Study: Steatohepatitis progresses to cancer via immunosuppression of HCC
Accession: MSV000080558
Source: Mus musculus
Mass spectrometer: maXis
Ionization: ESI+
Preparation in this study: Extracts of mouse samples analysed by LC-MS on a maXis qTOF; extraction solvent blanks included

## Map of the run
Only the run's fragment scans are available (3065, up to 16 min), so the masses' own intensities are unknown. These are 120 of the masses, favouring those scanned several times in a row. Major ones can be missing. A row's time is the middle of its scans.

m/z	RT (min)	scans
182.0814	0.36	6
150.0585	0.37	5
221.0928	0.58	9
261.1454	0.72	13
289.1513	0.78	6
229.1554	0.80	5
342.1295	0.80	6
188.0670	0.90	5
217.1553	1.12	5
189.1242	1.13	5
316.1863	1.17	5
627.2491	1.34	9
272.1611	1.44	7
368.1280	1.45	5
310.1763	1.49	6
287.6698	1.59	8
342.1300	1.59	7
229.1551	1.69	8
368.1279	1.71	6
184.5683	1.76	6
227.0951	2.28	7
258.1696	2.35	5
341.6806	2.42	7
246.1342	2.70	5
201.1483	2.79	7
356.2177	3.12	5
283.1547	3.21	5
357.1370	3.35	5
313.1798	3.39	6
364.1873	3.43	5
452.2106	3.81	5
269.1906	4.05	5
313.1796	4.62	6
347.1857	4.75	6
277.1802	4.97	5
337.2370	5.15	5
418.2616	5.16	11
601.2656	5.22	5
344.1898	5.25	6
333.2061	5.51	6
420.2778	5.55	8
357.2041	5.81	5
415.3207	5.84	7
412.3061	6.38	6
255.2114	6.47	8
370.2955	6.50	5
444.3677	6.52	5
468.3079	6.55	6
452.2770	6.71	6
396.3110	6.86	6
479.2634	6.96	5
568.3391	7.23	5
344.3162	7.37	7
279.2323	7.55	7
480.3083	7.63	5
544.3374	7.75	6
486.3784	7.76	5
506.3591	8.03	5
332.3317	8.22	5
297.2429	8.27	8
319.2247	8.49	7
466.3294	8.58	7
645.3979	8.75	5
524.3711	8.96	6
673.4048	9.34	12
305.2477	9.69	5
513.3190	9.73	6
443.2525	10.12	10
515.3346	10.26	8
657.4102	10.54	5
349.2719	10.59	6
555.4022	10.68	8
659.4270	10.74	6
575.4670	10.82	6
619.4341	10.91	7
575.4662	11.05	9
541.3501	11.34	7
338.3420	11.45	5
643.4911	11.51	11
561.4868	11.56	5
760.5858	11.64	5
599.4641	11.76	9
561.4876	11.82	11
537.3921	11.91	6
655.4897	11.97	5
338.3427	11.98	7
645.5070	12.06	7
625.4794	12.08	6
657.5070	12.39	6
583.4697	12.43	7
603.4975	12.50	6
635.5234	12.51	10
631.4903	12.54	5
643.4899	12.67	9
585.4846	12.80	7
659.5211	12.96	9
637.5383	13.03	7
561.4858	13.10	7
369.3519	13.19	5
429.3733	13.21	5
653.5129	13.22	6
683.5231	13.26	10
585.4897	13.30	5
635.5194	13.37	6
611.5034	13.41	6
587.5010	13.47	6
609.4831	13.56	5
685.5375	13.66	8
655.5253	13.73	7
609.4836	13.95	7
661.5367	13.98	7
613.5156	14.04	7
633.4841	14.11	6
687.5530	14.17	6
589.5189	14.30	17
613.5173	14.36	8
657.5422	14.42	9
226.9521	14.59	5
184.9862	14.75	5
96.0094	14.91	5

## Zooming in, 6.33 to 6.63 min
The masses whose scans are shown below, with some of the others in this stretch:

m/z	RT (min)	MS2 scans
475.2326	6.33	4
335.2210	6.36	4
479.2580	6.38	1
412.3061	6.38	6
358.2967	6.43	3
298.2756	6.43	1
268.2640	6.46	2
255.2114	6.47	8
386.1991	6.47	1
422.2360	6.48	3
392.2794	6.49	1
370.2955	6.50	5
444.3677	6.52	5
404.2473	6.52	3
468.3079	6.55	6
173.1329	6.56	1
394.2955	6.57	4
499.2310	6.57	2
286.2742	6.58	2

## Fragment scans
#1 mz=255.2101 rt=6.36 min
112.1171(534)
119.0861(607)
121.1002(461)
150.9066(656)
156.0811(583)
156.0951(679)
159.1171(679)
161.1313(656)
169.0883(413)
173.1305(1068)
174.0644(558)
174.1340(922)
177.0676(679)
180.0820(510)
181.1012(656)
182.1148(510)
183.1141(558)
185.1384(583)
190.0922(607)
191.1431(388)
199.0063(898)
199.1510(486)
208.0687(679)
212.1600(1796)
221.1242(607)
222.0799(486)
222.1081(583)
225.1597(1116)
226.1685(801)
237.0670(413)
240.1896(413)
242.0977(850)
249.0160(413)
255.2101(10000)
The ion is C19H27+. This scan alone may not settle the call.

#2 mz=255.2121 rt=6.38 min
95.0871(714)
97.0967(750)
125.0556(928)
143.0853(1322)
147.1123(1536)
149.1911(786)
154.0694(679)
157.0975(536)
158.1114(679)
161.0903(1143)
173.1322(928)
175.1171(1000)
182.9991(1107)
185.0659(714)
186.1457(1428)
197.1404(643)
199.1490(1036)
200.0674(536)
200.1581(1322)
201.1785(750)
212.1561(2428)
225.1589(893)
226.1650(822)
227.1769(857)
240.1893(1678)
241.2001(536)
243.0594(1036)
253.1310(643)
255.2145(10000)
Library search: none. Formula: undetermined. Mass differences fit C4H8 to 199.1490. Small ions: 173.1322 C13H17+, 143.0853 C11H11+.

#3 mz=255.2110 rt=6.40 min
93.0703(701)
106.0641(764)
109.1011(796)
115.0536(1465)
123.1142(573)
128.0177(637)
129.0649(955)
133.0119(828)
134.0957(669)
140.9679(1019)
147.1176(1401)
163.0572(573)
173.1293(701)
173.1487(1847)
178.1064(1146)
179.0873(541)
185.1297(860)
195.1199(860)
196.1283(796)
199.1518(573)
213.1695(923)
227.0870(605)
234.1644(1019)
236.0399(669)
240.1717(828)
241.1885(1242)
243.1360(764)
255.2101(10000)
The ion is C19H27+. This scan alone may not settle the call.

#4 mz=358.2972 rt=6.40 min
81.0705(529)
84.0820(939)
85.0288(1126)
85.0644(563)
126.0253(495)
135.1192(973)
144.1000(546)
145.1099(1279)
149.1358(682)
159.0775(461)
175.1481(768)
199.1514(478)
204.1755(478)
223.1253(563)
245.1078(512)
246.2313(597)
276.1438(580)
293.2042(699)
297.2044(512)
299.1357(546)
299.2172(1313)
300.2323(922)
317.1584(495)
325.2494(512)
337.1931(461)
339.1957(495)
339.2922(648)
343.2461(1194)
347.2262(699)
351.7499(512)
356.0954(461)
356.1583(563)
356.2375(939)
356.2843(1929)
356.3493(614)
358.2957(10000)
Best ion formula, uncertain: C20H40NO4+. This scan alone may not settle the call.

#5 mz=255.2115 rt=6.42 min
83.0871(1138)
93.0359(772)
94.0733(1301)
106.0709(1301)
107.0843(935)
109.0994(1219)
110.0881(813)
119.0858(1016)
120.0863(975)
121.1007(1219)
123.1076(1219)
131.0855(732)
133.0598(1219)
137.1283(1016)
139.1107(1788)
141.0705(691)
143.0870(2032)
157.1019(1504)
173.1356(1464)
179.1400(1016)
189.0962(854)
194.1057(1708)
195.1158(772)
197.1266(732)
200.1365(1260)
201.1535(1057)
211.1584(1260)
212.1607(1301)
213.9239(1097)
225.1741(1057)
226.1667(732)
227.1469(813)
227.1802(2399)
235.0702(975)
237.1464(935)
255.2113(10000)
Best ion formula, uncertain: C19H27+. This scan alone may not settle the call. Much of the strong signal is not assigned to this ion.

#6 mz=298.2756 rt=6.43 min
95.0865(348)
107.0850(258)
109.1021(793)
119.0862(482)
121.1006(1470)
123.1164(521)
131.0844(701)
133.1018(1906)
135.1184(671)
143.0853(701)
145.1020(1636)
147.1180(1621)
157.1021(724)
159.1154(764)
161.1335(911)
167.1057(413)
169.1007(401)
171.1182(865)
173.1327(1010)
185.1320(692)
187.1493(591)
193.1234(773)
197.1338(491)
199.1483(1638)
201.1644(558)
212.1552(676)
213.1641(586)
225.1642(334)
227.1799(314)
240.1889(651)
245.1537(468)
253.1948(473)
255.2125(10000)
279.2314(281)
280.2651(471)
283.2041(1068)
The ion is C18H36NO2+. This scan alone may not settle the call. Much of the strong signal is not assigned to this ion.

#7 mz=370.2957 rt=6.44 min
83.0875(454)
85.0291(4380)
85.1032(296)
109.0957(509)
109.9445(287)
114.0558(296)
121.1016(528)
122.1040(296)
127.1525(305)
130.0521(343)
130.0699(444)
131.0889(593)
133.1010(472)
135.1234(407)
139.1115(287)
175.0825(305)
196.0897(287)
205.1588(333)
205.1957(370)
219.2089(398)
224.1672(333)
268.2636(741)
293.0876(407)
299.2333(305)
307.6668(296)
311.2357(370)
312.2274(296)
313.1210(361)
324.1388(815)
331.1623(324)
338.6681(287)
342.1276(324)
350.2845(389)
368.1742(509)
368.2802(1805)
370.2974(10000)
Best ion formula, uncertain: C21H40NO4+.
Peaks: 85.0291 C4H5O2+; 114.0558 C5H8NO2+; 121.1016 C9H13+; 133.1010 C10H13+; 139.1115 C9H15O+; 205.1957 C15H25+; 268.2636 C17H34NO+; 370.2974 C21H40NO4+ precursor

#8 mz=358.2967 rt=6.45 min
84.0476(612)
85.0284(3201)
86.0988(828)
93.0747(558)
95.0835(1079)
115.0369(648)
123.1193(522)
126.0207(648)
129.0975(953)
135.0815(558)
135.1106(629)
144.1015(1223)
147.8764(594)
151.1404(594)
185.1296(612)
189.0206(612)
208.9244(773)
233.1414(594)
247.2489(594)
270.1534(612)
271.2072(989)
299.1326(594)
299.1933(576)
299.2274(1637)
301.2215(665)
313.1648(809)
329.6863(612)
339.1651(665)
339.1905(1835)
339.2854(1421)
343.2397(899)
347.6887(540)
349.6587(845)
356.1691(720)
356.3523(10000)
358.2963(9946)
Best ion formula, uncertain: C20H40NO4+. This scan alone may not settle the call.

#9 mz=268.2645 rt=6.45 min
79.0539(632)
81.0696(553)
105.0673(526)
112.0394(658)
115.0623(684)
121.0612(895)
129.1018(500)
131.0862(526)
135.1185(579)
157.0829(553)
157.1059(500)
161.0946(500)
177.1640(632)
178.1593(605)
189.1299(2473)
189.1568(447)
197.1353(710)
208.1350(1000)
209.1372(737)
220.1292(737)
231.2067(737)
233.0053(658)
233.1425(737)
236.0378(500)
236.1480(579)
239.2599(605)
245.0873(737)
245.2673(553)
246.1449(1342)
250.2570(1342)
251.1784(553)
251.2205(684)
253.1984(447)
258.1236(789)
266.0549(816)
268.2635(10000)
The ion is C17H34NO+. This scan alone may not settle the call.

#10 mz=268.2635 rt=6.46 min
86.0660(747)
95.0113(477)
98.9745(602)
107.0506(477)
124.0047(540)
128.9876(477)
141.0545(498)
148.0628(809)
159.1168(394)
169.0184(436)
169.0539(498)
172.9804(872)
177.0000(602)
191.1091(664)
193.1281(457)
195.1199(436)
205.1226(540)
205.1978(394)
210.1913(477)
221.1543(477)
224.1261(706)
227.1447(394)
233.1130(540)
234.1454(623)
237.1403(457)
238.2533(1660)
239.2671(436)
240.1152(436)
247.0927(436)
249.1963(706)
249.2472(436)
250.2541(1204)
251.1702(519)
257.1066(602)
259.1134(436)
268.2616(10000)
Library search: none. Formula: undetermined. Mass differences fit H2O to 250.2541, CH2O to 238.2533.

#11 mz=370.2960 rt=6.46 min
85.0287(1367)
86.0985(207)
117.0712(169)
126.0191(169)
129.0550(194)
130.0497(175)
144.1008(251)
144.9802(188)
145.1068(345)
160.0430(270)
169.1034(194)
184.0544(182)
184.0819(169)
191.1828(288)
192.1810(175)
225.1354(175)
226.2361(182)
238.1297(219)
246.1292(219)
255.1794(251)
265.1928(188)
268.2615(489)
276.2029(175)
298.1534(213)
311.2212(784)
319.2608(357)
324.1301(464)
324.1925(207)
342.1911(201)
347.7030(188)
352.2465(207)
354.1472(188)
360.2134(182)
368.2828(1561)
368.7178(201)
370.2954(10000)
CAR 14:1, C21H39NO4, [M+H]+; acylcarnitine by its class-specific fragments.
Peaks: 85.0287 C4H5O2+; 126.0191 C5H4NO3+; 129.0550 C6H9O3+; 130.0497 C5H8NO3+; 225.1354 C12H19NO3+•; 311.2212 C18H31O4+; 370.2954 C21H40NO4+ precursor

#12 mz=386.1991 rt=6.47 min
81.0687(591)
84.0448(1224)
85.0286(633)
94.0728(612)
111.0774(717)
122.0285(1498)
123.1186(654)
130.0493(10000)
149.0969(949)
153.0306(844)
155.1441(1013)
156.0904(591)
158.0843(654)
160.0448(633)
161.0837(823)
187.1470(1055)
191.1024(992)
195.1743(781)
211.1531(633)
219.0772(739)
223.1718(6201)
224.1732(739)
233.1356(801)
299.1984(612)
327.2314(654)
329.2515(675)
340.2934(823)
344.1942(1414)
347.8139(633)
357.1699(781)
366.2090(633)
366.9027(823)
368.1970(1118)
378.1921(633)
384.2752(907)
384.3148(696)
Best ion formula, uncertain: C19H32NO5S+. Likely class: Carboxylic acids and derivatives.
Peaks: 84.0448 C4H6NO+; 85.0286 C4H5O2+; 130.0493 C5H8NO3+; 149.0969 C10H13O+; 155.1441 C10H19O+; 195.1743 C13H23O+; 233.1356 C15H21S+

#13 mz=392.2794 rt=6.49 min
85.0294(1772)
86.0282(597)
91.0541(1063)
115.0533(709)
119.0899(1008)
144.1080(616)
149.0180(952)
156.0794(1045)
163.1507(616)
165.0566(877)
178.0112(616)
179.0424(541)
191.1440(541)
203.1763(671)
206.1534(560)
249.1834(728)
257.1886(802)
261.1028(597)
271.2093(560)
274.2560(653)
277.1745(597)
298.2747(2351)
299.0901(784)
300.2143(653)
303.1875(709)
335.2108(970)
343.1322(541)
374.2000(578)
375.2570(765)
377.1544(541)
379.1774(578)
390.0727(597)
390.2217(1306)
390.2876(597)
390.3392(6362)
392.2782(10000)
Appears at about the same time as scan 11, and together they fit one molecule, C21H39NO4, as [M+H]+ there and [M+Na]+ here. The ion is then C21H39NNaO4+.

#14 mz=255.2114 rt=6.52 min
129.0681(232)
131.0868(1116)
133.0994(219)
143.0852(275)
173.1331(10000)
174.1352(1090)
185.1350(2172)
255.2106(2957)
Best ion formula, uncertain: C19H27+. Possibly formed in the source.
Peaks: 173.1331 C13H17+; 255.2106 C19H27+ precursor

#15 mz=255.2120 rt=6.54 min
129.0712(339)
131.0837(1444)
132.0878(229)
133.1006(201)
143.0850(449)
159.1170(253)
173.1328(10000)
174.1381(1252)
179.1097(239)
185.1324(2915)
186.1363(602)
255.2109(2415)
The ion is C19H27+.
Peaks: 143.0850 C11H11+; 173.1328 C13H17+; 185.1324 C14H17+; 255.2109 C19H27+ precursor

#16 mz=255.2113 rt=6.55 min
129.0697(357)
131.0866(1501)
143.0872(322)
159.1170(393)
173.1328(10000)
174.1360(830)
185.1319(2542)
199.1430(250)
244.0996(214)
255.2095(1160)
Best ion formula, uncertain: C19H27+. Possibly formed in the source.
Peaks: 173.1328 C13H17+; 185.1319 C14H17+; 255.2095 C19H27+ precursor

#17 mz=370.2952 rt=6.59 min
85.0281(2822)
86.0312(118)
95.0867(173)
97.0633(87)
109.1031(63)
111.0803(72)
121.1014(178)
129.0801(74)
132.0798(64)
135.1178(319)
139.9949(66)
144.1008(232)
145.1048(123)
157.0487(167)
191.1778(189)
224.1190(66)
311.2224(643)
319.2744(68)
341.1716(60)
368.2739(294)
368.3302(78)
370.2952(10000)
CAR 14:1, C21H39NO4, [M+H]+; acylcarnitine by its class-specific fragments. Double-bond position and branching are not determined.
Peaks: 85.0281 C4H5O2+; 121.1014 C9H13+; 135.1178 C10H15+; 157.0487 C7H9O4+; 311.2224 C18H31O4+; 370.2952 C21H40NO4+ precursor

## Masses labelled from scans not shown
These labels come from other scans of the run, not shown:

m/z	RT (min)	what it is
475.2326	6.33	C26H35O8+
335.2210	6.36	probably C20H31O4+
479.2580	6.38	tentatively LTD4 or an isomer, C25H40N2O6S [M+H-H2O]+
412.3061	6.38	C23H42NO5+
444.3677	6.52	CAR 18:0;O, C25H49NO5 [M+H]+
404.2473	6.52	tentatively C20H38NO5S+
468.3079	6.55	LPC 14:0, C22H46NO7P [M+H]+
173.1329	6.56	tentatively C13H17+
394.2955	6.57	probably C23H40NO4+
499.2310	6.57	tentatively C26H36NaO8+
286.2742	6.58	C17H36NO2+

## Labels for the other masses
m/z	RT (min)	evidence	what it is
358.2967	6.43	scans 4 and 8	tentatively C20H40NO4+
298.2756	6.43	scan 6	probably C18H36NO2+ (the spectrum may be mixed)
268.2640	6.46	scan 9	probably C17H34NO+
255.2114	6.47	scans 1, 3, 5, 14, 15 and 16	probably C19H27+
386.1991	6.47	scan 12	tentatively C19H32NO5S+
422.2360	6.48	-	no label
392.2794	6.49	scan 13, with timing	probably [M+Na]+ of the molecule that gives 370.2955 (CAR 14:1)
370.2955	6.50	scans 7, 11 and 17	CAR 14:1, C21H39NO4 [M+H]+

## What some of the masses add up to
- At 6.50 min, 2 masses probably come from one molecule, CAR 14:1 (C21H39NO4): 370.2955 [M+H]+ and 392.2794 [M+Na]+.